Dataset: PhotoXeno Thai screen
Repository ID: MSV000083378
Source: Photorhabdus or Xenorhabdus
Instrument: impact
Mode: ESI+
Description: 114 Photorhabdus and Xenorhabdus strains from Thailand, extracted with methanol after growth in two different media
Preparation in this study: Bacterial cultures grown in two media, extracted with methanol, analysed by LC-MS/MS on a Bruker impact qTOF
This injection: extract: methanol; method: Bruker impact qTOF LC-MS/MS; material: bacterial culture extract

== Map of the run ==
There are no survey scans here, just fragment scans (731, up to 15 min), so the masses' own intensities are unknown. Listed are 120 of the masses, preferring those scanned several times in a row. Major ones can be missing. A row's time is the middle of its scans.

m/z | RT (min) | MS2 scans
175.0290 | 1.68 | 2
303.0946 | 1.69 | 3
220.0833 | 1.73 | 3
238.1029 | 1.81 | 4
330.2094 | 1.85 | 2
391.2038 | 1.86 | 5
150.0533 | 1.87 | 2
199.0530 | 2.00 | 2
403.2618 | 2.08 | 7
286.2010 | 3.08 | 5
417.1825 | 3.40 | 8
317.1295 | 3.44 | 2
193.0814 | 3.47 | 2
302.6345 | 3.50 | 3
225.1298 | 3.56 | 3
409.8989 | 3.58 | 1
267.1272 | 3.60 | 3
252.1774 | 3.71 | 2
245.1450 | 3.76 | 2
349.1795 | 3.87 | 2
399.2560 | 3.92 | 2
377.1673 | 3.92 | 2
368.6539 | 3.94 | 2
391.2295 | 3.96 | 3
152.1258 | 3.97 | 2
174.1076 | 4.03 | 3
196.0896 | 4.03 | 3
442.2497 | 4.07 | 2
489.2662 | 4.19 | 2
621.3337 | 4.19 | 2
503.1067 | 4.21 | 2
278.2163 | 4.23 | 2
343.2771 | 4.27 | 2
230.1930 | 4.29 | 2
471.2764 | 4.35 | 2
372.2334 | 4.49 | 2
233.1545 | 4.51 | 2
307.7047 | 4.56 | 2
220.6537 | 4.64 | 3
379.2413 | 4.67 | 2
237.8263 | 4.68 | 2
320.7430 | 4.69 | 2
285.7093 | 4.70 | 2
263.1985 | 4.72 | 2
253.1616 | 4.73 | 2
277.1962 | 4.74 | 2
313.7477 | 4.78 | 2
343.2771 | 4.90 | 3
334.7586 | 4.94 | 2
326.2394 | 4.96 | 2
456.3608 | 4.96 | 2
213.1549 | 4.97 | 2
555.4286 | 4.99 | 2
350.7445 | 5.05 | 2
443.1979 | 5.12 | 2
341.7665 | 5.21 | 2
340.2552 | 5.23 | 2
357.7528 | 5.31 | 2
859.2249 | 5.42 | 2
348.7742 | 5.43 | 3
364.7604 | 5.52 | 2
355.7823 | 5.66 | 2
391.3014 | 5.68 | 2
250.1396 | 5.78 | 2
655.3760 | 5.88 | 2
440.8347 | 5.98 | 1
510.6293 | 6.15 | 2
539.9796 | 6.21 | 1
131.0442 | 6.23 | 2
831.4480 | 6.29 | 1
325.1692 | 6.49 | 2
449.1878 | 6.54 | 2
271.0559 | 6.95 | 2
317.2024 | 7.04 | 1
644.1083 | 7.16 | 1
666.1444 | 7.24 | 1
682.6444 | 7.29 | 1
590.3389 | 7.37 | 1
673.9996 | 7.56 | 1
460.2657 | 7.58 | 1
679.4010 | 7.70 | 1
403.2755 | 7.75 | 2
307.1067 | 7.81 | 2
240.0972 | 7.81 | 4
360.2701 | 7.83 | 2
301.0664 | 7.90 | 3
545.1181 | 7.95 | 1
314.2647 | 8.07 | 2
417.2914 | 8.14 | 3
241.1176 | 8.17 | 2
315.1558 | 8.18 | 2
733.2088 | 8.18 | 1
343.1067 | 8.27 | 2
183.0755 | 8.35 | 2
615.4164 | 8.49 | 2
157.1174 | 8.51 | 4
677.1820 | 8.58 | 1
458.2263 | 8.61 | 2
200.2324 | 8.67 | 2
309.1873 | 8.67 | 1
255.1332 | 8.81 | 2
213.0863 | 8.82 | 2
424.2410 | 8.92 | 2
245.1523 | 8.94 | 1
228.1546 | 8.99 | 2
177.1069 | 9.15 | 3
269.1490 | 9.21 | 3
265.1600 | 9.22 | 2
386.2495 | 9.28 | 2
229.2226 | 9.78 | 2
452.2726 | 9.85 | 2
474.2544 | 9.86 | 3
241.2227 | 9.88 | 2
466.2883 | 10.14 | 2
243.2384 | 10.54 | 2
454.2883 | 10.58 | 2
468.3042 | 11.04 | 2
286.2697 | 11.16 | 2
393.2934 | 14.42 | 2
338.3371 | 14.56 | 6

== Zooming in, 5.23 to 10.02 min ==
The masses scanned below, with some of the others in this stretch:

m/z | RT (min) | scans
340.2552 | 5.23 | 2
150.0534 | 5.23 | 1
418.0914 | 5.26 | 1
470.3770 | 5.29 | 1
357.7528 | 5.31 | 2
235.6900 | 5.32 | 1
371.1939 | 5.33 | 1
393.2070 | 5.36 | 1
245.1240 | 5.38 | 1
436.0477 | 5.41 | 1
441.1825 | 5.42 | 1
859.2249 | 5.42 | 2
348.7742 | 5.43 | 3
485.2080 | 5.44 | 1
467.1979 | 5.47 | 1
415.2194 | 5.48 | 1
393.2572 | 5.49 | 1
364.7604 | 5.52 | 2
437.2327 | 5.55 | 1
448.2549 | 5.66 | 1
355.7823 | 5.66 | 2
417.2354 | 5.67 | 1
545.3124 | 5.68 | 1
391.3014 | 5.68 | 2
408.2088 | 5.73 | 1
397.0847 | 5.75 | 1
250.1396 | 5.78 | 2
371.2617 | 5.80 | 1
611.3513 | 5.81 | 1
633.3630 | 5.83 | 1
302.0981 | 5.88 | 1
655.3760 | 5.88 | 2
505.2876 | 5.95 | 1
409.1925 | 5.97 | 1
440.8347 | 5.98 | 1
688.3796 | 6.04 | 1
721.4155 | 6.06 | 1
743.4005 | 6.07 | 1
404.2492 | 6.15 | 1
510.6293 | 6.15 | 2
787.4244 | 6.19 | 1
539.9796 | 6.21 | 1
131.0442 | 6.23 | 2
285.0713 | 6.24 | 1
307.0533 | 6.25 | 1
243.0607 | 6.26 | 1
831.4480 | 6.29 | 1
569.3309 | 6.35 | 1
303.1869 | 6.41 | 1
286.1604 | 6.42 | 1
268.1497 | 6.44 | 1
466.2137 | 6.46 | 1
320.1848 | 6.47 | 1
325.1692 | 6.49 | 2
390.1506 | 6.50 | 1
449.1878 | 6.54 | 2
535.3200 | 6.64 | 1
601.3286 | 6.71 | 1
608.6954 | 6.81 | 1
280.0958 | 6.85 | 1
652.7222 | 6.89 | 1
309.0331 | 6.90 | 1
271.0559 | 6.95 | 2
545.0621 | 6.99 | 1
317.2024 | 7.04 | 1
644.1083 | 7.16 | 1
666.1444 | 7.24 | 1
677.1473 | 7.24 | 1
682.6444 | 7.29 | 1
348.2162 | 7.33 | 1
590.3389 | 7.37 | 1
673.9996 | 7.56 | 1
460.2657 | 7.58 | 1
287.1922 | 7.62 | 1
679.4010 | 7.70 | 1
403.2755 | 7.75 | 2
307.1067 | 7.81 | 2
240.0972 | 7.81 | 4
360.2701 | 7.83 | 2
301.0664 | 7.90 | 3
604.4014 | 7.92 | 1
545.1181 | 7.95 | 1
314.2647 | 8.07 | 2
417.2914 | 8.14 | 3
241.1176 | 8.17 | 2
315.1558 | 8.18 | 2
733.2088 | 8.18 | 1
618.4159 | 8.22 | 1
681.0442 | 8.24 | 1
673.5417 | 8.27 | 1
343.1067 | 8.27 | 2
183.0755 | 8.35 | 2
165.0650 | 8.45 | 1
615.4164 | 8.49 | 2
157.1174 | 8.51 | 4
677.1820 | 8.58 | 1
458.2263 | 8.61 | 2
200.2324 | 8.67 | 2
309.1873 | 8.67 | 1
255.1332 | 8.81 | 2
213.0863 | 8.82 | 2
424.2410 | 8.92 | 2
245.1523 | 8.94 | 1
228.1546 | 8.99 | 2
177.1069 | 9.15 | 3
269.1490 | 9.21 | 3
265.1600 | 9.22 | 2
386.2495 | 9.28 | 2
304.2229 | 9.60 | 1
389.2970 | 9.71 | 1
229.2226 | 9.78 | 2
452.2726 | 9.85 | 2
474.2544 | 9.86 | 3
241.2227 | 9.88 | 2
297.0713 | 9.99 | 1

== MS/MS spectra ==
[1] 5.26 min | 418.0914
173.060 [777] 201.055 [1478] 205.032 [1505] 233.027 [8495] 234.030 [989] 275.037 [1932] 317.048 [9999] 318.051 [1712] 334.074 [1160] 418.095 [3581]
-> Ion formula probably C20H20NO7S+.
Peak formulas, by exact mass: 418.095 = C20H20NO7S+ precursor; 334.074 = C16H16NO5S+; 317.048 = C16H13O5S+; 275.037 = C14H11O4S+; 233.027 = C12H9O3S+; 173.060 = C11H9O2+

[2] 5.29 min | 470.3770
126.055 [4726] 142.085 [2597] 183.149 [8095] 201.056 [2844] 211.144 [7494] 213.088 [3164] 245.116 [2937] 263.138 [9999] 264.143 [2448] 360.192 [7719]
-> Not annotated.

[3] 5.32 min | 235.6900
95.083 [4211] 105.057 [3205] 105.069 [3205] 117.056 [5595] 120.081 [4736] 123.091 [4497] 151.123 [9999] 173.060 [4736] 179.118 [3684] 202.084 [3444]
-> No annotation.

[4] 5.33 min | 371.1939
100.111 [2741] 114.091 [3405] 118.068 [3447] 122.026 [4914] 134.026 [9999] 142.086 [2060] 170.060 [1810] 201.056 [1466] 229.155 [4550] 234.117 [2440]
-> Small ions: 100.111 C6H14N+.

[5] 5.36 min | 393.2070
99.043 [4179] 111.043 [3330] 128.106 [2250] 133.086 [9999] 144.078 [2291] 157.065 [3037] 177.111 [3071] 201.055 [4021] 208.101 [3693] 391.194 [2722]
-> No annotation.

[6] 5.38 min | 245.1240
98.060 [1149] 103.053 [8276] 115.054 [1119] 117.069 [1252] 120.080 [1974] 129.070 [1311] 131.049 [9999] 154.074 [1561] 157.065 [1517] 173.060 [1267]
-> Ranked ion formulas (unconfirmed): C14H17N2O2+ 0.11.

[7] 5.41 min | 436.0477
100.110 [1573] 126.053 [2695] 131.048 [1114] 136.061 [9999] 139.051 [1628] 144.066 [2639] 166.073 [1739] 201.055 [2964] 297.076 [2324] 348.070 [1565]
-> Small ions: 100.110 C6H14N+.

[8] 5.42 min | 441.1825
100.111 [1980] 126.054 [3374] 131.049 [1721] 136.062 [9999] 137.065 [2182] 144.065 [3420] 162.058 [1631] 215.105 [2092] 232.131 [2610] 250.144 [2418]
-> Small ions: 100.111 C6H14N+.

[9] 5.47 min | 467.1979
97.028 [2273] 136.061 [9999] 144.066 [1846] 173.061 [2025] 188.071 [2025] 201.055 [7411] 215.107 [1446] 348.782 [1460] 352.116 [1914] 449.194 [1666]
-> Not annotated.

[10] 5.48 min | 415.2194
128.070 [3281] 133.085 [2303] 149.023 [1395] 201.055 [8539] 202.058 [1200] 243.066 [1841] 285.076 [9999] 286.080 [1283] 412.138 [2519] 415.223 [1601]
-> Ion formula probably C23H31N2O5+.
Peak formulas, by exact mass: 415.223 = C23H31N2O5+ precursor; 285.076 = C16H13O5+; 243.066 = C14H11O4+; 201.055 = C12H9O3+; 149.023 = C8H5O3+; 128.070 = C6H10NO2+

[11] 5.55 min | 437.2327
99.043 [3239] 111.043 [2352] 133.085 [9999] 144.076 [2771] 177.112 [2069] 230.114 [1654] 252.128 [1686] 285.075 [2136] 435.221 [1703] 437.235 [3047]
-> Ranked ion formulas (unconfirmed): C24H37O5S+ 0.39.

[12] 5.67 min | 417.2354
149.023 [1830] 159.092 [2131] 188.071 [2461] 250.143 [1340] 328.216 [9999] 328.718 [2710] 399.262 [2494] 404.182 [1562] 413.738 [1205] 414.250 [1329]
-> Likely formula C23H32N2O5 ([M+H]+, ion C23H33N2O5+). A better scan would help confirm this.
Peak formulas, by exact mass: 250.143 = C14H20NO3+; 188.071 = C11H10NO2+; 159.092 = C10H11N2+; 149.023 = C8H5O3+

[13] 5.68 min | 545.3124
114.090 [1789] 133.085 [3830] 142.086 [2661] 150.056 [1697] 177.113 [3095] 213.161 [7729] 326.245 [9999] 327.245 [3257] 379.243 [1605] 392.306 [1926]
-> Unknown.

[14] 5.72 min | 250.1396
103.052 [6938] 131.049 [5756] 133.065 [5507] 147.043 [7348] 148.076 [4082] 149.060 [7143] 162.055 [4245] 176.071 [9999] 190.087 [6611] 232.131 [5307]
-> The ion is C14H20NO3+. A better scan would help confirm this.
Peak formulas, by exact mass: 232.131 = C14H18NO2+; 190.087 = C11H12NO2+; 176.071 = C10H10NO2+; 162.055 = C9H8NO2+; 149.060 = C9H9O2+; 148.076 = C9H10NO+; 147.043 = C9H7O2+; 133.065 = C9H9O+; 131.049 = C9H7O+; 103.052 = C8H7+

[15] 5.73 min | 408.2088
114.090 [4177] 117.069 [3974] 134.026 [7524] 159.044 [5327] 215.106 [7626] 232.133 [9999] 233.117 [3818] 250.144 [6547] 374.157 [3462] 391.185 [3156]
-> Likely formula C20H29N3O6 ([M+H]+, ion C20H30N3O6+). Class: Carboxylic acids and derivatives.
Peak formulas, by exact mass: 391.185 = C20H27N2O6+; 250.144 = C14H20NO3+; 233.117 = C14H17O3+; 232.133 = C14H18NO2+; 215.106 = C14H15O2+; 159.044 = C10H7O2+; 117.069 = C9H9+; 114.090 = C6H12NO+
Chance of each structure for C20H29N3O6 [M+H]+: CC(C)CC(NC(=O)CC(O)C(N)CC(N)=O)C1Cc2cccc(O)c2C(=O)O1 (in silico) 0.11; none of these 0.89

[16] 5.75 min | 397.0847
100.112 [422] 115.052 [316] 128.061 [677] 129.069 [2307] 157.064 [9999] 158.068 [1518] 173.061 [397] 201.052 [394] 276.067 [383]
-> Ion formula probably C17H21N2O5S2+.
Peak formulas, by exact mass: 157.064 = C11H9O+; 129.069 = C10H9+; 100.112 = C6H14N+
Chance of each structure for C17H20N2O5S2 [M+H]+: NC(CSSCC(NC(=O)C=CC=Cc1ccccc1)C(=O)O)C(=O)O (in silico) 0.16; none of these 0.84

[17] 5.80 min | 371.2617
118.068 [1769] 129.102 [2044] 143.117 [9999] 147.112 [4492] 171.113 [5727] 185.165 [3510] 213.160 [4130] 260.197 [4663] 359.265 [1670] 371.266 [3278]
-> Ranked ion formulas (unconfirmed): C18H35N4O4+ 0.19.

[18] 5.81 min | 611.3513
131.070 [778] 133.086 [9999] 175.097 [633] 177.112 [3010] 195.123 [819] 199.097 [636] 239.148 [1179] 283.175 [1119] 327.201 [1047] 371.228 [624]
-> Ranked ion formulas (unconfirmed): C29H56O11P+ 0.11.

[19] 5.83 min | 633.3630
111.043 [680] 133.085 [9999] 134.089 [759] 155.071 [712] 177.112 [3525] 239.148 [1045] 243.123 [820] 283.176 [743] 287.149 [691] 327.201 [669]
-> Ranked ion formulas (unconfirmed): C35H53O10+ 0.15.

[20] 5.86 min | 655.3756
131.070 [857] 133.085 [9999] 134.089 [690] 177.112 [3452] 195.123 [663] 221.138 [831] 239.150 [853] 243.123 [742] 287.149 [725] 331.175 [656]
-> Ranked ion formulas (unconfirmed): C38H55O9+ 0.13; C33H55N2O11+ 0.08.

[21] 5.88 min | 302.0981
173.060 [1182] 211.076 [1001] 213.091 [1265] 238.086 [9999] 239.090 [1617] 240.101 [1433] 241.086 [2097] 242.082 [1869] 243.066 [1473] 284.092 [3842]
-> Reads as metal adduct ion.

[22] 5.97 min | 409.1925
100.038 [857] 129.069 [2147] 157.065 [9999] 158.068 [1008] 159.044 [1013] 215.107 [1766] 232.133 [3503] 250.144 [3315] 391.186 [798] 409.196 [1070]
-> Likely formula C20H28N2O7 ([M+H]+, ion C20H29N2O7+). A better scan would help confirm this.
Peak formulas, by exact mass: 409.196 = C20H29N2O7+ precursor; 391.186 = C20H27N2O6+; 250.144 = C14H20NO3+; 232.133 = C14H18NO2+; 215.107 = C14H15O2+; 159.044 = C10H7O2+; 157.065 = C11H9O+; 129.069 = C10H9+; 100.038 = C4H6NO2+

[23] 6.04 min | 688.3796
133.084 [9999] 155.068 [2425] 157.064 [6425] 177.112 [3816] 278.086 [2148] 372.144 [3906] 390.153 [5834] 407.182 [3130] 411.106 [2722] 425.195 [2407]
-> Ranked ion formulas (unconfirmed): C41H54NO8+ 0.10.

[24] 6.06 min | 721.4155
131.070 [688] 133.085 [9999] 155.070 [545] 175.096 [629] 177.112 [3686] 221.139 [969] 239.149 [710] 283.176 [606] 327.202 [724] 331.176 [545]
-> Ranked ion formulas (unconfirmed): C32H65O17+ 0.15; C39H61O12+ 0.10.

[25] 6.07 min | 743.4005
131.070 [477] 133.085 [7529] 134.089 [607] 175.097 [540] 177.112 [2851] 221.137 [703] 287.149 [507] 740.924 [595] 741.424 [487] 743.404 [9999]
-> Ranked ion formulas (unconfirmed): C34H63O17+ 0.14.

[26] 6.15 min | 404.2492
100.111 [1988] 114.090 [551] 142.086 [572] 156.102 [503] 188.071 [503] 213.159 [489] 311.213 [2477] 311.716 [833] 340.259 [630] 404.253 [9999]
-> Small ions: 100.111 C6H14N+.

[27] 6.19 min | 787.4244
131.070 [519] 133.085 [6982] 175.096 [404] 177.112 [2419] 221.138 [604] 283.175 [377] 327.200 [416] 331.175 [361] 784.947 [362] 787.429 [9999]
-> Ion formula probably C36H67O18+.
Peak formulas, by exact mass: 787.429 = C36H67O18+ precursor; 331.175 = C16H27O7+; 327.200 = C14H31O8+; 283.175 = C12H27O7+; 221.138 = C10H21O5+; 177.112 = C8H17O4+; 175.096 = C8H15O4+; 133.085 = C6H13O3+; 131.070 = C6H11O3+

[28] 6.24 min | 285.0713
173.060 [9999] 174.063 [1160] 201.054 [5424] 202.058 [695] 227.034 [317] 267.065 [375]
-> Ranked ion formulas (unconfirmed): C14H14NaO5+ 0.24.

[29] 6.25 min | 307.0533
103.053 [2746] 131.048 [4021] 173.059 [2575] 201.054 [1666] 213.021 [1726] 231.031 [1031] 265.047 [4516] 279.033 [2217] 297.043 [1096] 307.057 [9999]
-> Likely calcium adduct ion: CaC13H17NO3S+.

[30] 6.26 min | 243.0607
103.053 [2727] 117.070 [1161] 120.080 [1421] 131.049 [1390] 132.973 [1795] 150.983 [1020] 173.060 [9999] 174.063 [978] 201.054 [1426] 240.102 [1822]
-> Ranked ion formulas (unconfirmed): C14H11O4+ 0.15; C12H12NaO4+ 0.08.

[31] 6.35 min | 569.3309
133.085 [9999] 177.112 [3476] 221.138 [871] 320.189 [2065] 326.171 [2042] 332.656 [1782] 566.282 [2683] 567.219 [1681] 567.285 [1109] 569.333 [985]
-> Ion formula probably C31H45N4O6+. Another ion of the same compound would help confirm this.

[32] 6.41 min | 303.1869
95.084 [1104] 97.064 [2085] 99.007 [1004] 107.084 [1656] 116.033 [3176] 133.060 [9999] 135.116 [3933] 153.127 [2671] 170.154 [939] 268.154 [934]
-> Likely formula C14H26N2O5 ([M+H]+, ion C14H27N2O5+). A better scan would help confirm this.
Peak formulas, by exact mass: 268.154 = C14H22NO4+; 170.154 = C10H20NO+; 153.127 = C10H17O+; 135.116 = C10H15+; 133.060 = C4H9N2O3+; 116.033 = C4H6NO3+; 107.084 = C8H11+; 99.007 = C4H3O3+; 97.064 = C6H9O+; 95.084 = C7H11+

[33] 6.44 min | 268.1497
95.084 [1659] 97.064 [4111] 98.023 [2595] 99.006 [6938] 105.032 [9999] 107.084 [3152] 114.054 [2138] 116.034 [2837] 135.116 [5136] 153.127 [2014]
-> Ion formula probably C14H22NO4+.
Peak formulas, by exact mass: 153.127 = C10H17O+; 135.116 = C10H15+; 116.034 = C4H6NO3+; 114.054 = C5H8NO2+; 107.084 = C8H11+; 105.032 = C7H5O+; 99.006 = C4H3O3+; 98.023 = C4H4NO2+; 97.064 = C6H9O+; 95.084 = C7H11+

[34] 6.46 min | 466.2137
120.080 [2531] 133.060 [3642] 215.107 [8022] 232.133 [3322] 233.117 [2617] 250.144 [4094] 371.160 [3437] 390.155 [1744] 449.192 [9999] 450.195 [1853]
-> [M+NH4]+ of C22H28N2O8; a weak lead is CC(=O)NC1CC(=O)OC1C(O)C(=O)NC(CC(C)C)C1Cc2cccc(O)c2C(=O)O1 or something close to it.
Peak formulas, by exact mass: 449.192 = C22H29N2O8+; 390.155 = C20H24NO7+; 371.160 = C20H23N2O5+; 250.144 = C14H20NO3+; 233.117 = C14H17O3+; 232.133 = C14H18NO2+; 215.107 = C14H15O2+; 133.060 = C4H9N2O3+; 120.080 = C8H10N+
Chance of each structure: CC(=O)NC1CC(=O)OC1C(O)C(=O)NC(CC(C)C)C1Cc2cccc(O)c2C(=O)O1 as [M+NH4]+ 0.38; CC(=O)NC(CC(N)=O)C(O)C(O)C(=O)NC(CC(C)C)C1Cc2cccc(O)c2C(=O)O1 as [M+H]+ 0.14; none of these 0.48

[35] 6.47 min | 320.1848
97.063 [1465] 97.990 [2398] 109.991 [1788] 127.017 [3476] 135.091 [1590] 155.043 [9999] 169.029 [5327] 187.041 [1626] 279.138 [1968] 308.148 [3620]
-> Ion formula probably C15H30NO4S+. A better scan would help confirm this. Much of the strong signal is not assigned to this ion.

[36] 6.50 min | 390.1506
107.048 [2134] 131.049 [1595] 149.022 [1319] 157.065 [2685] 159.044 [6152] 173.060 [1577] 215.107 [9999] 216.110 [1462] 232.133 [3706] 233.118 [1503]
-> Tentatively AI-77-F, CC(C)CC(NC(=O)C(O)C1C=CC(=O)O1)C1Cc2cccc(O)c2C(=O)O1 (C20H23NO7, [M+H]+).
Peak formulas, by exact mass: 233.118 = C14H17O3+; 232.133 = C14H18NO2+; 215.107 = C14H15O2+; 173.060 = C11H9O2+; 159.044 = C10H7O2+; 157.065 = C11H9O+; 149.022 = C8H5O3+; 131.049 = C9H7O+; 107.048 = C7H7O+
Chance of each structure for C20H23NO7 [M+H]+: AI-77-F, CC(C)CC(NC(=O)C(O)C1C=CC(=O)O1)C1Cc2cccc(O)c2C(=O)O1 0.52; none of these 0.48

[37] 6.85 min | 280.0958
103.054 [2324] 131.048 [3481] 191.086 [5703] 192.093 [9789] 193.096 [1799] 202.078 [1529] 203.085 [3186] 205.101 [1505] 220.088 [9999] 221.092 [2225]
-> Likely calcium adduct ion: CaC13H20O4+.

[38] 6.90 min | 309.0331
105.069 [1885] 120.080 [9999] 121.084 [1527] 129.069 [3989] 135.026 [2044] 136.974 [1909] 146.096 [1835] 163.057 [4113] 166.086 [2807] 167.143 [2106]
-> Ranked ion formulas (unconfirmed): C13H13N2O3S2+ 0.16.

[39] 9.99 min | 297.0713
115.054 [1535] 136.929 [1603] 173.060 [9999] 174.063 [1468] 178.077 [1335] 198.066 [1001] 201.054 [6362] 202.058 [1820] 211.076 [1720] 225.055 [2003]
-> Ranked ion formulas (unconfirmed): C15H14NaO5+ 0.18.

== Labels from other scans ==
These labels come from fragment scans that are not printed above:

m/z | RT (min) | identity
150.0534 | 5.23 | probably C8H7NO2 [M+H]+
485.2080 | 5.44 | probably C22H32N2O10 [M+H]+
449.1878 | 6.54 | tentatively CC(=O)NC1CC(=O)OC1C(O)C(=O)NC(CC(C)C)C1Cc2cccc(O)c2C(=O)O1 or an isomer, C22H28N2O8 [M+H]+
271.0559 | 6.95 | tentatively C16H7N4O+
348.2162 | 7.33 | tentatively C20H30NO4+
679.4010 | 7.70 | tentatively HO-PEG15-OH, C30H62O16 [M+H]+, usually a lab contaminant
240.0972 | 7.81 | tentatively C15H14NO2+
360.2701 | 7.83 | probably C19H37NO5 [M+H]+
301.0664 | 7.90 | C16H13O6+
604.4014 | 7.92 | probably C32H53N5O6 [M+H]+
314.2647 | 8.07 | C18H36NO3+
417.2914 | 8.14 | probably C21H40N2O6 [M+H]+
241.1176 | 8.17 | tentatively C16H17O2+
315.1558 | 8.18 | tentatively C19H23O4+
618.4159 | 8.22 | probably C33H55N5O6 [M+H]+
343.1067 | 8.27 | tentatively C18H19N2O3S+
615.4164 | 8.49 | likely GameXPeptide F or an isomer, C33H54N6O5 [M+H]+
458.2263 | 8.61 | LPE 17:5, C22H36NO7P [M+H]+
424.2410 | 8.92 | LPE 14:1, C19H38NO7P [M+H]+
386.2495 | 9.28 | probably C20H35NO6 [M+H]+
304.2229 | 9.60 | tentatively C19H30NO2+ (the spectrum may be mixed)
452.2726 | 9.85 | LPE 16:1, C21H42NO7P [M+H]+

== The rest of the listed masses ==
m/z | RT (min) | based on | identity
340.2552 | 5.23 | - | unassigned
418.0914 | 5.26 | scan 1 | tentatively C20H20NO7S+
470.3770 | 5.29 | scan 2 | unassigned
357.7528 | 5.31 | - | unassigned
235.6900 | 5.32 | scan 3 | unassigned
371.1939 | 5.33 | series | probably a PEG-type polymer or detergent, one of a series 44.026 Da apart in neutral mass
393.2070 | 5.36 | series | probably a PEG-type polymer or detergent, one of a series 44.026 Da apart in neutral mass
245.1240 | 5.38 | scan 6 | unassigned
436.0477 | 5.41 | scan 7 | unassigned
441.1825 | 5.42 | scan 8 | unassigned
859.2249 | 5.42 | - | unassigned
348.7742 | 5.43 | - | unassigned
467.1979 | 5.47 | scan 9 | unassigned
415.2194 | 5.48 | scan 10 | tentatively C23H31N2O5+
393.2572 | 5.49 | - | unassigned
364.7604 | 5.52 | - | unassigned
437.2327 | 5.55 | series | probably a PEG-type polymer or detergent, one of a series 44.026 Da apart in neutral mass
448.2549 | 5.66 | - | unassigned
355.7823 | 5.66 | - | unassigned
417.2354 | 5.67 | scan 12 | probably C23H32N2O5 [M+H]+
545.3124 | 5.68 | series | probably a PEG-type polymer or detergent, one of a series 44.026 Da apart in neutral mass
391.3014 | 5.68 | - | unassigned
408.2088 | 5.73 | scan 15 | probably C20H29N3O6 [M+H]+
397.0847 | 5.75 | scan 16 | tentatively C17H21N2O5S2+
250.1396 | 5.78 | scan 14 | probably C14H20NO3+
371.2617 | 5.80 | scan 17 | unassigned
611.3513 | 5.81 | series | probably a PEG-type polymer or detergent, one of a series 44.026 Da apart in neutral mass
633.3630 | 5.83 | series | probably a PEG-type polymer or detergent, one of a series 44.026 Da apart in neutral mass
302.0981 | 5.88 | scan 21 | probably a metal adduct ion
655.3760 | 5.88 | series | probably a PEG-type polymer or detergent, one of a series 44.026 Da apart in neutral mass
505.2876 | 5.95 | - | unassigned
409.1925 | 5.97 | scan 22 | probably C20H28N2O7 [M+H]+
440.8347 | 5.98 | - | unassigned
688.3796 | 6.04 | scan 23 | unassigned
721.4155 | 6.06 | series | probably a PEG-type polymer or detergent, one of a series 44.026 Da apart in neutral mass
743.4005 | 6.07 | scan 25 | unassigned
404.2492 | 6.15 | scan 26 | unassigned
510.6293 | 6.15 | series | probably a PEG-type polymer or detergent, one of a series 44.026 Da apart in neutral mass
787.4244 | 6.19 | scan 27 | tentatively C36H67O18+
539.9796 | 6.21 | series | probably a PEG-type polymer or detergent, one of a series 44.026 Da apart in neutral mass
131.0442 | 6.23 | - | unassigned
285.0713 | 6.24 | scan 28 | unassigned
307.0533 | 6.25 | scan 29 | probably a calcium adduct ion
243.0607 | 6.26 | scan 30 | unassigned
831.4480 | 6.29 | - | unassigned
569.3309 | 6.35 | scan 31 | tentatively C31H45N4O6+
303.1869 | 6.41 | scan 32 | probably C14H26N2O5 [M+H]+
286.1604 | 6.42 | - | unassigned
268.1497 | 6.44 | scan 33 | tentatively C14H22NO4+
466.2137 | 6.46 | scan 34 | tentatively CC(=O)NC1CC(=O)OC1C(O)C(=O)NC(CC(C)C)C1Cc2cccc(O)c2C(=O)O1 or an isomer, C22H28N2O8 [M+NH4]+
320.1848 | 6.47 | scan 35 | tentatively C15H30NO4S+ (the spectrum may be mixed)
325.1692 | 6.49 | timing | probably [M+Na]+ of the molecule that gives 303.1869 (C14H26N2O5)
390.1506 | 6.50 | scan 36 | tentatively AI-77-F, C20H23NO7 [M+H]+
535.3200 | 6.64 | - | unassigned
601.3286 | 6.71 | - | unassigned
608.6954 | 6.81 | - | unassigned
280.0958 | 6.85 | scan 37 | probably a calcium adduct ion
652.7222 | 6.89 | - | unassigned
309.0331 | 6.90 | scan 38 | unassigned
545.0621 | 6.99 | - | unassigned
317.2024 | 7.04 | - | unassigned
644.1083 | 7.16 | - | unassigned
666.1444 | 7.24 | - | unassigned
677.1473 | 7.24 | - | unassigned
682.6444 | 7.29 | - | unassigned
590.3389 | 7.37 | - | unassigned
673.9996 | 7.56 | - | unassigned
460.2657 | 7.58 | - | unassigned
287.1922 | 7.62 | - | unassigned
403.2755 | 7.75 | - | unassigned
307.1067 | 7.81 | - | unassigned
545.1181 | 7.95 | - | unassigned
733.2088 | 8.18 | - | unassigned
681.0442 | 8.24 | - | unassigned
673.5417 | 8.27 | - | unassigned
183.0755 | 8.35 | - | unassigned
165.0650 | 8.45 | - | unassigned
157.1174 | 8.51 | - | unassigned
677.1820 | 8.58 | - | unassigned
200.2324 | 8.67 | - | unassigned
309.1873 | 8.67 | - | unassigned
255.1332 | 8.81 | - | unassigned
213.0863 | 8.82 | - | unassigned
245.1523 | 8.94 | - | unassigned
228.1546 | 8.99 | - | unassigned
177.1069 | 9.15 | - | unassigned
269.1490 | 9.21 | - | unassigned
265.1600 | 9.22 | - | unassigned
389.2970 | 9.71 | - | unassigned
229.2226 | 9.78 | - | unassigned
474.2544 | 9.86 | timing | probably [M+Na]+ of the molecule that gives 452.2726 (LPE 16:1)
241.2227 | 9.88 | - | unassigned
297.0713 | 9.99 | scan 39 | unassigned

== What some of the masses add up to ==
- At 6.41 min, 2 masses probably come from one molecule, C14H26N2O5: 303.1869 [M+H]+ and 325.1692 [M+Na]+.
- At 9.85 min, 2 masses probably come from one molecule, LPE 16:1 (C21H42NO7P): 452.2726 [M+H]+ and 474.2544 [M+Na]+.